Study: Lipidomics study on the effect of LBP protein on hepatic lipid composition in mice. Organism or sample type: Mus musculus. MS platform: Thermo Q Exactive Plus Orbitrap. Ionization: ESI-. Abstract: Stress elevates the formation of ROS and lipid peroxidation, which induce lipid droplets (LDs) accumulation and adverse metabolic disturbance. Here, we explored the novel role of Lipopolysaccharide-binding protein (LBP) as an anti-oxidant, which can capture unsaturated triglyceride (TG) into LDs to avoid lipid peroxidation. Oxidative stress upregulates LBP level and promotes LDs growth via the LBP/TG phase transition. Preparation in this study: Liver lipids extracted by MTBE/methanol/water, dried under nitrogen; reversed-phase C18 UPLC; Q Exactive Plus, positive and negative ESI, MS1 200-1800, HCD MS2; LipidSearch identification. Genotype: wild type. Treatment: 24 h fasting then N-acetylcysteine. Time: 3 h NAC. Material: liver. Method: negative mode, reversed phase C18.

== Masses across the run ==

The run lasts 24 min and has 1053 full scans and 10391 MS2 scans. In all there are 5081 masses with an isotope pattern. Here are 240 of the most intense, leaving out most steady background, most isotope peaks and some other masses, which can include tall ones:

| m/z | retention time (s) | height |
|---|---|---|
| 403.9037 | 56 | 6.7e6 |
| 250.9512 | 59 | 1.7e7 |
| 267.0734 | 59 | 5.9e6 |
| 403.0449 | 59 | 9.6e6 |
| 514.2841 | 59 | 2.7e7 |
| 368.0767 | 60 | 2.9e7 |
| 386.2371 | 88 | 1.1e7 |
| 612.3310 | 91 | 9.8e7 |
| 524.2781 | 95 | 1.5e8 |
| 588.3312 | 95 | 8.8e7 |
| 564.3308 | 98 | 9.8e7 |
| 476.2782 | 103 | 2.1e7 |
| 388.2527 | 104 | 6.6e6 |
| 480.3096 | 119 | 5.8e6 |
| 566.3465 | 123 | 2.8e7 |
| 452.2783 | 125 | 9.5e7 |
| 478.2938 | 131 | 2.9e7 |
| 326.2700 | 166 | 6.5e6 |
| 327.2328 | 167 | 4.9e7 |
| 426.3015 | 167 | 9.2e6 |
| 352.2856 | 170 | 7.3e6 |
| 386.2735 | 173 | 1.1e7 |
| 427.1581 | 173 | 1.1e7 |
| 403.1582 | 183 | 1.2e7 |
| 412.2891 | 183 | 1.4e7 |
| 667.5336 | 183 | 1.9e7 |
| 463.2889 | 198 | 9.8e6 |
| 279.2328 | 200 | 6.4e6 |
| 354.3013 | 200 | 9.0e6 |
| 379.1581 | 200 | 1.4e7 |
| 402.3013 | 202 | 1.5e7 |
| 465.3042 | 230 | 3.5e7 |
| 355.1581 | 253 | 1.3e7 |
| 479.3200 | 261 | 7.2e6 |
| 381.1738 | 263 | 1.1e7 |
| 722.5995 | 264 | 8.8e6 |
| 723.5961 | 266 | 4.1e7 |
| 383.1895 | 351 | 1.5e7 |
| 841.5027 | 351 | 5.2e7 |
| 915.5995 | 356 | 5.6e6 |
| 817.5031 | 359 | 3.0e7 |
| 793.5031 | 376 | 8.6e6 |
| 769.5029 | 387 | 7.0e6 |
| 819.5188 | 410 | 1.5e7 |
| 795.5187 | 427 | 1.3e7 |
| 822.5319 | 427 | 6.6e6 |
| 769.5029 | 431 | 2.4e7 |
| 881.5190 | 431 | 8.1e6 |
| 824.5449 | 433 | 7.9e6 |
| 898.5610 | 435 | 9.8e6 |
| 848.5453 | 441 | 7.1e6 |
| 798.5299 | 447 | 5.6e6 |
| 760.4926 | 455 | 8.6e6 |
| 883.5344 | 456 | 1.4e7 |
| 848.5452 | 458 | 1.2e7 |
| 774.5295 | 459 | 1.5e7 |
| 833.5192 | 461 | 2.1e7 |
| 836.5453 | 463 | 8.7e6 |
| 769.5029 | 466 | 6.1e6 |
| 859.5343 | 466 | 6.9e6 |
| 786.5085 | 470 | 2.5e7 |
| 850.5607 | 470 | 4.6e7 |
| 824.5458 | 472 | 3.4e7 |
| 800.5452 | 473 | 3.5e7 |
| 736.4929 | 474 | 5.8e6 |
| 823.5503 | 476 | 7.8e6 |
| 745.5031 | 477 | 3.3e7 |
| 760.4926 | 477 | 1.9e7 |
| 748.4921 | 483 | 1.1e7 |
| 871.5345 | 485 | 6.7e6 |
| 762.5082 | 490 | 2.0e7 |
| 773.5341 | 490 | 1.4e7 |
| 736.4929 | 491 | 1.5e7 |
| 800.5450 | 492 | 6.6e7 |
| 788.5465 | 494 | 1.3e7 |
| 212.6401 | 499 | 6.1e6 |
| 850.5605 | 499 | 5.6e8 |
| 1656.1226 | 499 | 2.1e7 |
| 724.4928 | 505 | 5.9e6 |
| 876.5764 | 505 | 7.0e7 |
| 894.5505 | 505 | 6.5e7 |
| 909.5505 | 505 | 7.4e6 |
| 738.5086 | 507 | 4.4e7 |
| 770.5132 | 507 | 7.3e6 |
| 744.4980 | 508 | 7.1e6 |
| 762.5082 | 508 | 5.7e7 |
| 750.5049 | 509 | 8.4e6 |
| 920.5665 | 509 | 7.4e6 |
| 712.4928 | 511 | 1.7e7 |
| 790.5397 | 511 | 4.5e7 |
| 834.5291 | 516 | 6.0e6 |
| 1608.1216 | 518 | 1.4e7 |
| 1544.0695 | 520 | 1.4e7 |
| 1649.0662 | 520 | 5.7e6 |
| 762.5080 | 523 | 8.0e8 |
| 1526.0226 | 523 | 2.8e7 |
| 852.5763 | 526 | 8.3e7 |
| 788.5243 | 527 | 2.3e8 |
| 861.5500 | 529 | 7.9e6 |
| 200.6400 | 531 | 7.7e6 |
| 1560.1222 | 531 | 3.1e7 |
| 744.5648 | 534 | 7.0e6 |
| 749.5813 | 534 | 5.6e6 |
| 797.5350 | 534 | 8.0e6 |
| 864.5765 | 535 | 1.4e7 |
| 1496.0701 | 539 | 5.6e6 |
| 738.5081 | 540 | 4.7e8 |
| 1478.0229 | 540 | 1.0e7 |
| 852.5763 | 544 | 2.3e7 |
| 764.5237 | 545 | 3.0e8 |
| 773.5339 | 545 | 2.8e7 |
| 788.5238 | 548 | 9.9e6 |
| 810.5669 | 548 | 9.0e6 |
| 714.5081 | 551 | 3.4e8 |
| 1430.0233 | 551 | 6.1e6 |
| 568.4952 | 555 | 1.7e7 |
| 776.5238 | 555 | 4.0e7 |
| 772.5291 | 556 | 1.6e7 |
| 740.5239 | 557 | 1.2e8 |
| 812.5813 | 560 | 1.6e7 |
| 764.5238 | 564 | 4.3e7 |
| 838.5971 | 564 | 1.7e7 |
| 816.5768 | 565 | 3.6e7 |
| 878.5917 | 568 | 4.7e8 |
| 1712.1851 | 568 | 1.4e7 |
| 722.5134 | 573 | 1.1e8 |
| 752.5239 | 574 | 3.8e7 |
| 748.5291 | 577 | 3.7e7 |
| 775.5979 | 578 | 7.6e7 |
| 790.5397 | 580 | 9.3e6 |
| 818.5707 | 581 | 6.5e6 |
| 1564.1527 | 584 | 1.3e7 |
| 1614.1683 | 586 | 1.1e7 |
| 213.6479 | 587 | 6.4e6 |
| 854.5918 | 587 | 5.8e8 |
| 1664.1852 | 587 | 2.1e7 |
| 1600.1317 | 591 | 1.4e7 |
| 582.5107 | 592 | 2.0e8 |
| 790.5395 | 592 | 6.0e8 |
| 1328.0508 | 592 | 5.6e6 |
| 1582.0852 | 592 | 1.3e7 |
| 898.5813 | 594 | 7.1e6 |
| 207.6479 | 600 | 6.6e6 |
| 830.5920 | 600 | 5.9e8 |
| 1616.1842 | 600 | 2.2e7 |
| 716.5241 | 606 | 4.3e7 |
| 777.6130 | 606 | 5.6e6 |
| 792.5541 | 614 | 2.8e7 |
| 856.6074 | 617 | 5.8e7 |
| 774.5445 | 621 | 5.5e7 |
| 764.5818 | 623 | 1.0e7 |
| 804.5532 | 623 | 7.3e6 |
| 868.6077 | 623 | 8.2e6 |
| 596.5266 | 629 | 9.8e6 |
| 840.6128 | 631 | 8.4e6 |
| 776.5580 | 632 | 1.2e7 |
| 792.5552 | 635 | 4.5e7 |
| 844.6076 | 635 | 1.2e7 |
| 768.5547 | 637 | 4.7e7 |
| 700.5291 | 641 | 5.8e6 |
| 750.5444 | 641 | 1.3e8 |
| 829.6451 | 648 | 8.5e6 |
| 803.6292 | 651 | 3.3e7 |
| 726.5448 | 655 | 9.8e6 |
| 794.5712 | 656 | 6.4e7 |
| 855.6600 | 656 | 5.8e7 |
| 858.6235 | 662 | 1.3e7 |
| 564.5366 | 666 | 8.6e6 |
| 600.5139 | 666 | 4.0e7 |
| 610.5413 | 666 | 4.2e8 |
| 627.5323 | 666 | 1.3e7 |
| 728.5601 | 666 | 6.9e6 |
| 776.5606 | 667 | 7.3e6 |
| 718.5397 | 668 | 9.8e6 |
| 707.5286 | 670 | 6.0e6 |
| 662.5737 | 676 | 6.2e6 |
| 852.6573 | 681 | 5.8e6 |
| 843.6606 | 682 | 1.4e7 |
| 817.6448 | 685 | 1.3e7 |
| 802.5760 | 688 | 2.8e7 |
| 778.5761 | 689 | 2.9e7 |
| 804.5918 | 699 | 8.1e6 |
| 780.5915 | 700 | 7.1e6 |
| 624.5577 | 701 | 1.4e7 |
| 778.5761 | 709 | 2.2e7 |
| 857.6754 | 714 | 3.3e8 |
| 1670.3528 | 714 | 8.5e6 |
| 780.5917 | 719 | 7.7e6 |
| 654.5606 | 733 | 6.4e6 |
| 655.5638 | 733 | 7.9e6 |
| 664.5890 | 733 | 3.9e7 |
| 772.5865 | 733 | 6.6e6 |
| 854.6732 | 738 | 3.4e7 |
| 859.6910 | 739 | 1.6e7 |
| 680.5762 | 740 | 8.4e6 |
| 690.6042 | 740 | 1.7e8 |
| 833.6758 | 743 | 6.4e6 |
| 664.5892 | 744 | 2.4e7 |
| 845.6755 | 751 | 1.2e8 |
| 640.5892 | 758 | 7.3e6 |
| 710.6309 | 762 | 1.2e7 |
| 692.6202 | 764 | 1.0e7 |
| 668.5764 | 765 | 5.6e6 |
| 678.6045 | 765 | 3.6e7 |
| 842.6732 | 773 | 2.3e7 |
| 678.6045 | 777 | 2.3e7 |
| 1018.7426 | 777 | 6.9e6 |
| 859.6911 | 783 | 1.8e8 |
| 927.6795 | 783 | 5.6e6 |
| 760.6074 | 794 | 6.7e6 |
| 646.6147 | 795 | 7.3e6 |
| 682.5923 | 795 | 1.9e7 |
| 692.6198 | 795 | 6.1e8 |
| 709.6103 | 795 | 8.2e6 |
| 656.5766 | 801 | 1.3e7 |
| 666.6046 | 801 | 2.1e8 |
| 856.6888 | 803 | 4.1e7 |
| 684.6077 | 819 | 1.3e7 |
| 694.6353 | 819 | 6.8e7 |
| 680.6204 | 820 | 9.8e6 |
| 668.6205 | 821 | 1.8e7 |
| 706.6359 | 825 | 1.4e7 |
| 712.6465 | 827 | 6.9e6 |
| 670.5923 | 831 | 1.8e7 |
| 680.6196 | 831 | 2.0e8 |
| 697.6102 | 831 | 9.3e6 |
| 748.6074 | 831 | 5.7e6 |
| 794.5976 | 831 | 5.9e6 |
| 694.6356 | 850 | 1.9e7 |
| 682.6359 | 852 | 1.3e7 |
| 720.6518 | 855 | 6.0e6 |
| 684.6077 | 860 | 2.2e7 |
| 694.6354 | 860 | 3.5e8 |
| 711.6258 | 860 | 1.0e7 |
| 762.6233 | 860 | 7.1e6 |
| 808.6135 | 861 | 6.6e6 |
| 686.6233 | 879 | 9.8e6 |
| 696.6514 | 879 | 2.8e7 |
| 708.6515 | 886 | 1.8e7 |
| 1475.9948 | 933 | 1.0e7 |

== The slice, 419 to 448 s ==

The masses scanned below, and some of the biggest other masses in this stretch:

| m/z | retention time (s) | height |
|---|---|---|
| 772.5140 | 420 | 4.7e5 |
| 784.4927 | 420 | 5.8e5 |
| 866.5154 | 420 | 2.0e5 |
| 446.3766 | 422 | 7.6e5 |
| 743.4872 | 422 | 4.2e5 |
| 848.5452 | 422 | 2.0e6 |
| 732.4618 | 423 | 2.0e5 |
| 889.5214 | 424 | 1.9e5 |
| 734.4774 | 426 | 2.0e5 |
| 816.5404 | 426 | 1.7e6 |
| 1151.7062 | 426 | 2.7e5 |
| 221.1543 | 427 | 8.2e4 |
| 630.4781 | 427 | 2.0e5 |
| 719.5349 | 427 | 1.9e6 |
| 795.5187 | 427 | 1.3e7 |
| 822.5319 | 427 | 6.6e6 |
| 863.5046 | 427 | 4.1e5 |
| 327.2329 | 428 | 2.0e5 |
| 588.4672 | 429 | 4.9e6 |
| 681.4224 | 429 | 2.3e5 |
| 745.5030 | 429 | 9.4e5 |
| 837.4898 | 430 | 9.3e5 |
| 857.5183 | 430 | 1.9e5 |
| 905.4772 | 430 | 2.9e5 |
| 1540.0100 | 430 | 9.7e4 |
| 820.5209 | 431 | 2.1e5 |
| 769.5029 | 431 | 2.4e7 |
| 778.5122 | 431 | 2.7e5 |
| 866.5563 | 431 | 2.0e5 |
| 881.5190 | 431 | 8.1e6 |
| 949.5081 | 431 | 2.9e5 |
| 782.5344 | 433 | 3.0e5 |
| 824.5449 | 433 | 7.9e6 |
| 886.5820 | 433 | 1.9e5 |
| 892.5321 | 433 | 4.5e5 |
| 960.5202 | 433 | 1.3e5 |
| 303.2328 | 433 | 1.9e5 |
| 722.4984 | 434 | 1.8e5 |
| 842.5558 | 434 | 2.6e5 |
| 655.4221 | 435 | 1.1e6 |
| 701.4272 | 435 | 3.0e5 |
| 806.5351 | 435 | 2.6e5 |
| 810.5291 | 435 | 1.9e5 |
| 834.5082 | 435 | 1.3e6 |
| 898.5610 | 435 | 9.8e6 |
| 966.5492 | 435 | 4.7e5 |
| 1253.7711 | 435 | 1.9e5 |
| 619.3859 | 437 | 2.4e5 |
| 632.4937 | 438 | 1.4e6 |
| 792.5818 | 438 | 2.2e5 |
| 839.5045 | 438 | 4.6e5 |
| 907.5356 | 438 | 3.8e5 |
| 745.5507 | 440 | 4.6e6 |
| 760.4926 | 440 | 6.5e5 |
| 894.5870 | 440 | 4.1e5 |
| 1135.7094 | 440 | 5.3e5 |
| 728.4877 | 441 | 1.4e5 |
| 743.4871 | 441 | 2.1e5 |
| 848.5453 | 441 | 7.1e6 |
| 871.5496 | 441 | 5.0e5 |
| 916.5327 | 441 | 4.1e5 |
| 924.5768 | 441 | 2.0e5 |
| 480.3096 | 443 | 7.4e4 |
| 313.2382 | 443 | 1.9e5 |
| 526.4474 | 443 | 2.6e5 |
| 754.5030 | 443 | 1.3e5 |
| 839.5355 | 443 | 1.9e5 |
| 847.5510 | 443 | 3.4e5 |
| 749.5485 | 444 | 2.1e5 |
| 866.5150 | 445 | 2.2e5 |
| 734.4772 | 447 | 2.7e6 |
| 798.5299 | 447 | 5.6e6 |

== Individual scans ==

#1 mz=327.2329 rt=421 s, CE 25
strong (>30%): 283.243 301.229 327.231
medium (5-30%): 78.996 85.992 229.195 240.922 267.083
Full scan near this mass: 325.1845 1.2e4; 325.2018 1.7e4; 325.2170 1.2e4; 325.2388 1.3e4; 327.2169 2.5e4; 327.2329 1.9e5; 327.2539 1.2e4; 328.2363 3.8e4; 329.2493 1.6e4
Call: Composition C22H31O2-; not identified further. Possibly formed in the source.

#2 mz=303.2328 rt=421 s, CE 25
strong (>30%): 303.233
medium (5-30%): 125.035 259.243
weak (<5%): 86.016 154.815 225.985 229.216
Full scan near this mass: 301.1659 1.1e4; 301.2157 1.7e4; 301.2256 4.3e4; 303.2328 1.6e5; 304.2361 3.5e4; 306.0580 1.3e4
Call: Ion formula probably C20H31O2-. Possibly formed in the source.

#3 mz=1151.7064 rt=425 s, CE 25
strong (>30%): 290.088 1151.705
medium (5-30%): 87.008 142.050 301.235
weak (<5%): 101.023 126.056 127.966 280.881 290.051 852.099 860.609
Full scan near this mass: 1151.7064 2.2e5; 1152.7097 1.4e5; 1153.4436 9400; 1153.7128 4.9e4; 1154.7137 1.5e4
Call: Ion C57H103N2O21-, likely [M-H]- of C57H104N2O21; structure open. Estimated probability 0.91.
Assigned peaks: m/z 1151.705 precursor | m/z 860.609 C46H86NO13- | m/z 290.088 C11H16NO8- | m/z 290.051 C10H12NO9- | m/z 142.050 C6H8NO3- | m/z 126.056 C6H8NO2-

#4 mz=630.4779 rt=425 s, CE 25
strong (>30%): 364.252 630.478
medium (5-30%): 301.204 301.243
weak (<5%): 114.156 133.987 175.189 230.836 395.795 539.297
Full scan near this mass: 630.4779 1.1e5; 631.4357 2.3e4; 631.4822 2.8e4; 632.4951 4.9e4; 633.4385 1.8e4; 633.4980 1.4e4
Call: Tentative formulas, best first: C35H68NO6S-, score 0.42. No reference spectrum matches.

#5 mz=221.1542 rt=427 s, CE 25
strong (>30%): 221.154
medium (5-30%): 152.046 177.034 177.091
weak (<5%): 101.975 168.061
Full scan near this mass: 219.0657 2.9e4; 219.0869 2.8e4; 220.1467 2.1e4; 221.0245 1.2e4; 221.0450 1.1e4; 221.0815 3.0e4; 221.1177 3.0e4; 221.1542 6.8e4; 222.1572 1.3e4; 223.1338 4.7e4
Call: Composition C14H21O2-; not identified further. Possibly formed in the source. The spectrum may be mixed.

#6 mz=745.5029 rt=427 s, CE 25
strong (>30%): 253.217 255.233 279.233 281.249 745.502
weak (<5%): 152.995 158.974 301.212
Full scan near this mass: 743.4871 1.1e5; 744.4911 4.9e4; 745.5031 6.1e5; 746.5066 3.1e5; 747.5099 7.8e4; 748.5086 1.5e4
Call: PG 34:2, C40H75O10P, [M-H]-; phosphatidylglycerol (or its isomer BMP) by its class-specific fragments.
Assigned peaks: m/z 745.502 precursor | m/z 281.249 C18H33O2- | m/z 279.233 C18H31O2- | m/z 255.233 C16H31O2- | m/z 253.217 C16H29O2- | m/z 152.995 C3H6O5P-

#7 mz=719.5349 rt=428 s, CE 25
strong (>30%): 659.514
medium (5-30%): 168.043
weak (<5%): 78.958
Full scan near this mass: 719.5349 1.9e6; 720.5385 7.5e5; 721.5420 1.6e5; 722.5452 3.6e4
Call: Probably SM 32:1;O2, C37H75N2O6P, as [M+HCOO]-. Estimated probability 0.87.
Assigned peaks: m/z 659.514 C36H72N2O6P- | m/z 168.043 C4H11NO4P-

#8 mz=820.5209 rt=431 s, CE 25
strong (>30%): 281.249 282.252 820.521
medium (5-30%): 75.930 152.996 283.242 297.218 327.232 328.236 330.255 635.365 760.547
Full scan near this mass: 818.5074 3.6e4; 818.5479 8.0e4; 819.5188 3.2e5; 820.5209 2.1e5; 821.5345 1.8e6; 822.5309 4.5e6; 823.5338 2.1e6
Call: Ion formula probably C46H76O10P-.

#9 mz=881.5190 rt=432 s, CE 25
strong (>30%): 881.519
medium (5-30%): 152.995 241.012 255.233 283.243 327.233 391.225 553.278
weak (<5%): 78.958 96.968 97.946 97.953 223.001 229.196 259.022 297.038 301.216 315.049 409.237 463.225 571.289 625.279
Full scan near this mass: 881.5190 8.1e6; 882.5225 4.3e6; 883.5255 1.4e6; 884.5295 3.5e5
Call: phosphatidylinositol; PI 16:0_22:6; C47H79O13P; [M-H]-.
Assigned peaks: m/z 881.519 precursor | m/z 625.279 C31H46O11P- | m/z 571.289 C25H48O12P- | m/z 553.278 C25H46O11P- | m/z 463.225 C25H36O6P- | m/z 409.237 C26H33O4- | m/z 391.225 C19H36O6P- | m/z 327.233 C22H31O2- | m/z 315.049 C9H16O10P- | m/z 301.216 C20H29O2- | m/z 297.038 C9H14O9P- | m/z 283.243 C21H31- | m/z 259.022 C6H12O9P- | m/z 255.233 C16H31O2- | m/z 241.012 C6H10O8P- | m/z 229.196 C17H25- | m/z 223.001 C6H8O7P- | m/z 152.995 C3H6O5P-

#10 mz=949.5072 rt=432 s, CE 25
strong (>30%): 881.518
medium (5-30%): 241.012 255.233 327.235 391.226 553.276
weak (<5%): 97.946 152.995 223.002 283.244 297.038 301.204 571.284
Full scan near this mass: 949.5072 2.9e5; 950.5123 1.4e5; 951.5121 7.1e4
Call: Elutes with scan 9, and together they fit one molecule, C47H79O13P, as [M-H]- there and [M-H+HCOONa]- here. A weak lead: PI 38:6, C47H79O13P, [M-H+HCOONa]-. Another ion of the same compound would help confirm this. Estimated probability 0.55.
Assigned peaks: m/z 881.518 C47H78O13P- | m/z 553.276 C23H47NaO11P- | m/z 283.244 C21H31- | m/z 255.233 C16H31O2-

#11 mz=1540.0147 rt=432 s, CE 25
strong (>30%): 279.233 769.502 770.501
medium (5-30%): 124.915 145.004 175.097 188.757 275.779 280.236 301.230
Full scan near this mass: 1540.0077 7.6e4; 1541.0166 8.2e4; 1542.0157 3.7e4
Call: Ion formula probably C84H149O20P2-. Another ion of the same compound would help confirm this. Some main peaks are unassigned, so the spectrum may be mixed.

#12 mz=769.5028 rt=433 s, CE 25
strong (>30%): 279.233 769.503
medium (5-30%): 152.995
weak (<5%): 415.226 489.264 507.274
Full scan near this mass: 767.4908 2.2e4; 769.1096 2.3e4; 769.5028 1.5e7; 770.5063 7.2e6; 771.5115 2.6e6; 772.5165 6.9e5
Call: [M-H]- of PG 18:2_18:2, C42H75O10P (rule-based lipid annotation).
Assigned peaks: m/z 769.503 precursor | m/z 279.233 C18H31O2- | m/z 152.995 C3H6O5P-

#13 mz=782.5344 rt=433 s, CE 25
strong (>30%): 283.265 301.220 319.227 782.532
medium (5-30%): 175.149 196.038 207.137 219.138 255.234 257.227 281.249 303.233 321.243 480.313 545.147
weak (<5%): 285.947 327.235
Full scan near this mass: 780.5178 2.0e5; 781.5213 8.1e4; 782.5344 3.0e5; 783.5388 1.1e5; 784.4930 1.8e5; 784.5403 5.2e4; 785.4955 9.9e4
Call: Ion C43H77NO9P-, likely [M-H]- of C43H78NO9P; structure open. Estimated probability 0.98.
Assigned peaks: m/z 782.532 precursor | m/z 321.243 C20H33O3- | m/z 319.227 C20H31O3- | m/z 303.233 C20H31O2- | m/z 283.265 C18H35O2- | m/z 281.249 C18H33O2- | m/z 257.227 C19H29- | m/z 255.234 C16H31O2- | m/z 219.138 C14H19O2- | m/z 196.038 C5H11NO5P- | m/z 175.149 C13H19-

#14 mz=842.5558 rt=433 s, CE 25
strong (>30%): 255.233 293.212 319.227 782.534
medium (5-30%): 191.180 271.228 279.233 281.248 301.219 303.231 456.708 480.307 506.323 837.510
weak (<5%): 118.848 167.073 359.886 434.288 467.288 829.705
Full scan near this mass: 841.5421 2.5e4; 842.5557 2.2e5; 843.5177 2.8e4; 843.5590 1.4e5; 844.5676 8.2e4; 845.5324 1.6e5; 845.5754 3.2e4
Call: A weak lead: PC 36:4;O, C44H80NO9P, [M+HCOO]-. Estimated probability 0.69.
Assigned peaks: m/z 782.534 C43H77NO9P- | m/z 506.323 C25H49NO7P- | m/z 319.227 C20H31O3- | m/z 293.212 C18H29O3- | m/z 281.248 C18H33O2- | m/z 279.233 C18H31O2- | m/z 271.228 C16H31O3- | m/z 255.233 C16H31O2- | m/z 191.180 C14H23-

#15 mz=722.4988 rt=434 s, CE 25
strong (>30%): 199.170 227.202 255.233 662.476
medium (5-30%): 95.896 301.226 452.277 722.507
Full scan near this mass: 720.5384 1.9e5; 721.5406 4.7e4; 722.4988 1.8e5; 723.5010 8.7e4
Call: Level 3: PC 28:0 | C36H72NO8P | [M+HCOO]-.
Assigned peaks: m/z 662.476 C35H69NO8P- | m/z 452.277 C21H43NO7P- | m/z 255.233 C16H31O2- | m/z 227.202 C14H27O2- | m/z 199.170 C12H23O2-

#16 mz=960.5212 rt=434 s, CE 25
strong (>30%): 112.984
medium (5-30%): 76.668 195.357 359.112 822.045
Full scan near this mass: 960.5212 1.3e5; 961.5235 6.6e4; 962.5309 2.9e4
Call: Composition C49H78F3NO12P-; not identified further. Another ion of the same compound would help confirm this. Estimated probability 0.90.

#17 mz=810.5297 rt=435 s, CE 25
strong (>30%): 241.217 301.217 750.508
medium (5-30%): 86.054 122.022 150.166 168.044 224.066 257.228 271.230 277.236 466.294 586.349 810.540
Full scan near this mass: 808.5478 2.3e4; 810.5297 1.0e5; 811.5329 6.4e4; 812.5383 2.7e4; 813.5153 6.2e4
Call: PC 15:0_20:5, C43H76NO8P, [M+HCOO]-; phosphatidylcholine by its class-specific fragments.
Assigned peaks: m/z 750.508 C42H73NO8P- | m/z 466.294 C22H45NO7P- | m/z 301.217 C20H29O2- | m/z 257.228 C19H29- | m/z 241.217 C15H29O2-

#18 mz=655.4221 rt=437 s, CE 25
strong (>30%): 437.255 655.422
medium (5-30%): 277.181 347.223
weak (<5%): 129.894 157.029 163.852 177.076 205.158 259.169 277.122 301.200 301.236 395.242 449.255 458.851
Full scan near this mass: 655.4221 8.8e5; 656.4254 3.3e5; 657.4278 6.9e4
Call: [M-H]- of C39H60O8; a weak lead is CC(C)(C)c1cc(CCC(=O)OCC(CO)(CO)COC(=O)CCc2cc(C(C)(C)C)c(O)c(C(C)(C)C)c2)cc(C(C)(C)C)c1O or something close to it. Estimated probability 0.53. Likely class: Benzene and substituted derivatives.
Ranked candidates for C39H60O8 [M-H]-: CC(C)(C)c1cc(CCC(=O)OCC(CO)(CO)COC(=O)CCc2cc(C(C)(C)C)c(O)c(C(C)(C)C)c2)cc(C(C)(C)C)c1O 38% | other 62%
Assigned peaks: m/z 655.422 precursor | m/z 449.255 C25H37O7- | m/z 437.255 C24H37O7- | m/z 395.242 C22H35O6- | m/z 347.223 C21H31O4- | m/z 277.181 C17H25O3- | m/z 259.169 C17H23O2- | m/z 177.076 C7H13O5-

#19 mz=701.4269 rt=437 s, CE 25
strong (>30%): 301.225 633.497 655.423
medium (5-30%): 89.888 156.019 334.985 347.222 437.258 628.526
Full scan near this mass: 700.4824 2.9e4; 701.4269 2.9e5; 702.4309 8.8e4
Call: Appears at about the same time as scan 18, and together they fit one molecule, C39H60O8, as [M-H]- there and [M+HCOO]- here. The ion is then C40H61O10-.

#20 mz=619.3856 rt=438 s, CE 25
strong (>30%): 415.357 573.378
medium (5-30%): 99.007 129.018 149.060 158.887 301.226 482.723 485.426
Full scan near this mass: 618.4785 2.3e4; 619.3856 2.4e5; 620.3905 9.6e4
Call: Ion formula probably C35H55O9-. Estimated probability 0.71.
Assigned peaks: m/z 573.378 C34H53O7- | m/z 415.357 C28H47O2- | m/z 149.060 C9H9O2-

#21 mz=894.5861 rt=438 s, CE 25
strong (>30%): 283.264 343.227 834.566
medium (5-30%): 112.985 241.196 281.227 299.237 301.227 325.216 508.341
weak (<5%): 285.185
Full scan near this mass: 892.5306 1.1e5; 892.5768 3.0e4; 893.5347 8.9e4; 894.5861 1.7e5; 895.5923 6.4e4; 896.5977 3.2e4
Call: Probably PC 40:6;O, C48H84NO9P, as [M+HCOO]-. Estimated probability 0.88.
Assigned peaks: m/z 834.566 C47H81NO9P- | m/z 508.341 C25H51NO7P- | m/z 343.227 C22H31O3- | m/z 325.216 C22H29O2- | m/z 299.237 C21H31O- | m/z 285.185 C19H25O2- | m/z 283.264 C18H35O2- | m/z 281.227 C21H29- | m/z 241.196 C18H25-

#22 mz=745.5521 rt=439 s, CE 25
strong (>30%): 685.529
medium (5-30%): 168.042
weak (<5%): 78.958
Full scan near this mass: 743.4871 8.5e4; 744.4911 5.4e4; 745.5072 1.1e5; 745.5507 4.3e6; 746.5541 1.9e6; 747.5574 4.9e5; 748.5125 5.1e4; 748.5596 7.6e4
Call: Lipid SM 34:2;O2 (C39H77N2O6P, [M+HCOO]-); chains and positions are not fixed. Estimated probability 0.95.
Assigned peaks: m/z 685.529 C38H74N2O6P- | m/z 168.042 C4H11NO4P-

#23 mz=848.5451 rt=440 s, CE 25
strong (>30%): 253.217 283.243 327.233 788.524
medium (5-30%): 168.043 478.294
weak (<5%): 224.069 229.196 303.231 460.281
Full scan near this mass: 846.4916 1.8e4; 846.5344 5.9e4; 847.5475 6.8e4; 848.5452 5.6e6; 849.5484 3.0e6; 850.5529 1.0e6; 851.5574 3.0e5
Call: [M+HCOO]- of PC 16:1_22:6, C46H78NO8P (rule-based lipid annotation).
Assigned peaks: m/z 788.524 C45H75NO8P- | m/z 478.294 C23H45NO7P- | m/z 327.233 C22H31O2- | m/z 283.243 C21H31- | m/z 253.217 C16H29O2- | m/z 229.196 C17H25- | m/z 168.043 C4H11NO4P-

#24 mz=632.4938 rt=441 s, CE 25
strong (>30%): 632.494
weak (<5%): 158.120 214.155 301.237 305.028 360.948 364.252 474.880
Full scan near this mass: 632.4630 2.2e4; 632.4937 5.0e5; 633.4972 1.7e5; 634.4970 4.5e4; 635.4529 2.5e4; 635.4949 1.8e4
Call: Ion formula probably C35H70NO6S-. A better scan would help confirm this.

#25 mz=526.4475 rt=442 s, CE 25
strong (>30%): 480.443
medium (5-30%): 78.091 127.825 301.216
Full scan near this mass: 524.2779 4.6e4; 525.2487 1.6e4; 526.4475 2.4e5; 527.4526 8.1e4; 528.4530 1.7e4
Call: Composition C31H60NO5-; not identified further.

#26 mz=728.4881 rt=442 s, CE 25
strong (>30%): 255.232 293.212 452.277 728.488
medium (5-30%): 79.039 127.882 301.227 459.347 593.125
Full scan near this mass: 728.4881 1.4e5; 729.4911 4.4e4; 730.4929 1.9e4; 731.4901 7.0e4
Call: Ion C39H71NO9P-, likely [M-H]- of C39H72NO9P; structure open. Estimated probability 0.98. Likely class: Glycerophospholipids.
Assigned peaks: m/z 728.488 precursor | m/z 459.347 C29H47O4- | m/z 452.277 C21H43NO7P- | m/z 293.212 C18H29O3- | m/z 255.232 C16H31O2-

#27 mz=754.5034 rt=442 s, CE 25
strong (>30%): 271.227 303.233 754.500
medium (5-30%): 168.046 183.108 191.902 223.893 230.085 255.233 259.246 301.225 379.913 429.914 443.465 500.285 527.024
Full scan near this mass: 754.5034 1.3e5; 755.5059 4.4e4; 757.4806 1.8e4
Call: Ion formula probably C41H73NO9P-. Estimated probability 0.76.
Assigned peaks: m/z 754.500 precursor | m/z 303.233 C20H31O2- | m/z 271.227 C16H31O3- | m/z 255.233 C16H31O2- | m/z 168.046 C11H6NO-

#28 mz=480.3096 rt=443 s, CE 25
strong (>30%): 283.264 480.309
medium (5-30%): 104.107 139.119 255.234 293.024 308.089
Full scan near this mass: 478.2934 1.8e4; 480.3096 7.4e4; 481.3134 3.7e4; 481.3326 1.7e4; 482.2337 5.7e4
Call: A weak lead: LPE 18:0, C23H48NO7P, [M-H]-. Estimated probability 0.66.
Assigned peaks: m/z 480.309 precursor | m/z 283.264 C18H35O2- | m/z 255.234 C16H31O2-

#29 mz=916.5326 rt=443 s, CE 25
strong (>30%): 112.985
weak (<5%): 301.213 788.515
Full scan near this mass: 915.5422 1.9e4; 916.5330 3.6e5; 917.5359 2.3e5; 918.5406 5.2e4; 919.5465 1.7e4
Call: Appears at about the same time as scan 23, and together they fit one molecule, C46H78NO8P, as [M+HCOO]- there and [M+HCOO+HCOONa]- here. The ion is then C48H80NNaO12P-.
Assigned peaks: m/z 112.985 C2H2NaO4-

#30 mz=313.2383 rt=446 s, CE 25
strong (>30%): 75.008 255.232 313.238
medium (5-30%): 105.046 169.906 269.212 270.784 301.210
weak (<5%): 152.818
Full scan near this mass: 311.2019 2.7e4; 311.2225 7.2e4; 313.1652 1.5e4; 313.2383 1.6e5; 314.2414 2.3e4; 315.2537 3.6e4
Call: Ion C18H33O4-, likely [M-H]- of C18H34O4; structure open.

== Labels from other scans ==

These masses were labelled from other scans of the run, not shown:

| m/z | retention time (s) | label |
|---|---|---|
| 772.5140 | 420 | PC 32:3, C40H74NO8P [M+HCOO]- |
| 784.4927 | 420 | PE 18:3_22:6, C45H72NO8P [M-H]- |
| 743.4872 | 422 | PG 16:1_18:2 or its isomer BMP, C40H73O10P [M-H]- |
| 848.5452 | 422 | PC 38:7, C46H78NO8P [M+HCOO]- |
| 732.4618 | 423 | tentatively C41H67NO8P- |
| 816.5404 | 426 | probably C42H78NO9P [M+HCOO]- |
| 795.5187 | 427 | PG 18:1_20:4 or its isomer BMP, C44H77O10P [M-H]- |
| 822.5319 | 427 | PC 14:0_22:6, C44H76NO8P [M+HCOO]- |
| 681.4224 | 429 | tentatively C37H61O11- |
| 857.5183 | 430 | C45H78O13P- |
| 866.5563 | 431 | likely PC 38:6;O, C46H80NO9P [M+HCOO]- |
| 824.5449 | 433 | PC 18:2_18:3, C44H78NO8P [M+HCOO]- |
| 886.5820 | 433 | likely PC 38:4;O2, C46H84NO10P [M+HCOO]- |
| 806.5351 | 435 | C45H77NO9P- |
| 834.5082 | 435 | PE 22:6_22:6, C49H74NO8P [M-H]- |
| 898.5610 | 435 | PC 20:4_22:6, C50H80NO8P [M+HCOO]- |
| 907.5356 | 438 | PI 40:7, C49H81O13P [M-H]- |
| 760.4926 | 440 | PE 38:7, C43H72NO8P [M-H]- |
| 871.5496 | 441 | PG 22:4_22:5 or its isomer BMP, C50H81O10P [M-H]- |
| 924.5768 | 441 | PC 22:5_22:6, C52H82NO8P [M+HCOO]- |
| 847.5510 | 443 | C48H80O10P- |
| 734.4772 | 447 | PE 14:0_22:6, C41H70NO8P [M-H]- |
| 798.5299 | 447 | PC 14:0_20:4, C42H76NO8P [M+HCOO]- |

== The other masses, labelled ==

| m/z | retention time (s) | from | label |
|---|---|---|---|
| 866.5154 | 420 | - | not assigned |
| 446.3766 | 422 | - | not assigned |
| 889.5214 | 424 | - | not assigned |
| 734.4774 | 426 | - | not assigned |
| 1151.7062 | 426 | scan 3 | probably C57H104N2O21 [M-H]- |
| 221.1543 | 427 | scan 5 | probably C14H21O2- (the spectrum may be mixed) |
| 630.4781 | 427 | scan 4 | not assigned |
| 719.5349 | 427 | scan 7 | likely SM 32:1;O2, C37H75N2O6P [M+HCOO]- |
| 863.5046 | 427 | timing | probably [M-H+HCOONa]- of the molecule that gives 795.5187 (PG 18:1_20:4 or its isomer BMP) |
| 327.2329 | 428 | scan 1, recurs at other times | probably C22H31O2- (perhaps background, or a peak's tail) |
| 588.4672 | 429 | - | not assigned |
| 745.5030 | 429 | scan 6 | PG 34:2 or its isomer BMP, C40H75O10P [M-H]- |
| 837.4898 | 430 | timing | probably [M-H+HCOONa]- of the molecule that gives 769.5029 (PG 18:2_18:2 or its isomer BMP) |
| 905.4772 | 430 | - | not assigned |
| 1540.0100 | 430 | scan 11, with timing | probably [2M-H]- of the molecule that gives 769.5029 (PG 18:2_18:2 or its isomer BMP) |
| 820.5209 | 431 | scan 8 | perhaps an isotope peak of C46H76O10P- |
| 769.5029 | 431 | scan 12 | PG 18:2_18:2 or its isomer BMP, C42H75O10P [M-H]- |
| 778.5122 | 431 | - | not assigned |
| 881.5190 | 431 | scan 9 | PI 16:0_22:6, C47H79O13P [M-H]- |
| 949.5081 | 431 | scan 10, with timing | probably [M-H+HCOONa]- of the molecule that gives 881.5190 (PI 16:0_22:6) |
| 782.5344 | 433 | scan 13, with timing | C43H77NO9P-, probably an in-source fragment of the molecule that gives 842.5558 (tentatively PC 36:4;O) |
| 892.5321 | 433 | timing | probably [M+HCOO+HCOONa]- of the molecule that gives 824.5449 (PC 18:2_18:3) |
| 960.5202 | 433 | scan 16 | probably C49H78F3NO12P- |
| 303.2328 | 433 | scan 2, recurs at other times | tentatively C20H31O2- (perhaps background, or a peak's tail) |
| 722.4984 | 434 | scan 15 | PC 28:0, C36H72NO8P [M+HCOO]- |
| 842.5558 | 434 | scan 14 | tentatively PC 36:4;O, C44H80NO9P [M+HCOO]- |
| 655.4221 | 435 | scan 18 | tentatively CC(C)(C)c1cc(CCC(=O)OCC(CO)(CO)COC(=O)CCc2cc(C(C)(C)C)c(O)c(C(C)(C)C)c2)cc(C(C)(C)C)c1O or an isomer, C39H60O8 [M-H]-, usually a lab contaminant |
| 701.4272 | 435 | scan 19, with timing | probably [M+HCOO]- of the molecule that gives 655.4221 (C39H60O8), usually a lab contaminant |
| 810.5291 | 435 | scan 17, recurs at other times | PC 15:0_20:5, C43H76NO8P [M+HCOO]- (perhaps background, or a peak's tail) |
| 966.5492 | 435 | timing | probably [M+HCOO+HCOONa]- of the molecule that gives 898.5610 (PC 20:4_22:6) |
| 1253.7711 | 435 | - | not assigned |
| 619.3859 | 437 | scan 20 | tentatively C35H55O9- |
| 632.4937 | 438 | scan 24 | tentatively C35H70NO6S- |
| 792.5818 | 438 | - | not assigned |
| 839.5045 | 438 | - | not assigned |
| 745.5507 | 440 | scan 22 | SM 34:2;O2, C39H77N2O6P [M+HCOO]- |
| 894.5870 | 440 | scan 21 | likely PC 40:6;O, C48H84NO9P [M+HCOO]- |
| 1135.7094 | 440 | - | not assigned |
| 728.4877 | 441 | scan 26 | probably C39H72NO9P [M-H]- |
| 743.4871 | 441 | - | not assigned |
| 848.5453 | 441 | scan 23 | PC 16:1_22:6, C46H78NO8P [M+HCOO]- |
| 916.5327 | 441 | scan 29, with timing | probably [M+HCOO+HCOONa]- of the molecule that gives 848.5453 (PC 16:1_22:6) |
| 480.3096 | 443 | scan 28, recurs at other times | tentatively LPE 18:0, C23H48NO7P [M-H]- (perhaps background, or a peak's tail) |
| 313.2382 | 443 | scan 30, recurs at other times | probably C18H34O4 [M-H]- (perhaps background, or a peak's tail) |
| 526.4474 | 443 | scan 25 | probably C31H60NO5- |
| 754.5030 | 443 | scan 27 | tentatively C41H73NO9P- |
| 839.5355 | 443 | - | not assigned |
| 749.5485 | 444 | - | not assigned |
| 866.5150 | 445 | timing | probably [M+HCOO+HCOONa]- of the molecule that gives 798.5299 (PC 14:0_20:4) |

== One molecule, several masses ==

- At 427 s, 2 masses probably come from one molecule, PG 18:1_20:4 or its isomer BMP (C44H77O10P): 795.5187 [M-H]- and 863.5046 [M-H+HCOONa]-.
- At 431 s, 3 masses probably come from one molecule, PG 18:2_18:2 or its isomer BMP (C42H75O10P): 769.5029 [M-H]-, 837.4898 [M-H+HCOONa]- and 1540.0100 [2M-H]-.
- At 431 s, 2 masses probably come from one molecule, PI 16:0_22:6 (C47H79O13P): 881.5190 [M-H]- and 949.5081 [M-H+HCOONa]-.
- At 433 s, 2 masses probably come from one molecule, PC 18:2_18:3 (C44H78NO8P): 824.5449 [M+HCOO]- and 892.5321 [M+HCOO+HCOONa]-.
- At 434 s, 2 masses probably come from one molecule, tentatively PC 36:4;O (C44H80NO9P): 842.5558 [M+HCOO]- and 782.5344 fragment.
- At 435 s, 2 masses probably come from one molecule, PC 20:4_22:6 (C50H80NO8P): 898.5610 [M+HCOO]- and 966.5492 [M+HCOO+HCOONa]-.
- At 435 s, 2 masses probably come from one molecule, tentatively CC(C)(C)c1cc(CCC(=O)OCC(CO)(CO)COC(=O)CCc2cc(C(C)(C)C)c(O)c(C(C)(C)C)c2)cc(C(C)(C)C)c1O or an isomer (C39H60O8), usually a lab contaminant: 655.4221 [M-H]- and 701.4272 [M+HCOO]-.
- At 441 s, 2 masses probably come from one molecule, PC 16:1_22:6 (C46H78NO8P): 848.5453 [M+HCOO]- and 916.5327 [M+HCOO+HCOONa]-.
- At 447 s, 2 masses probably come from one molecule, PC 14:0_20:4 (C42H76NO8P): 798.5299 [M+HCOO]- and 866.5150 [M+HCOO+HCOONa]-.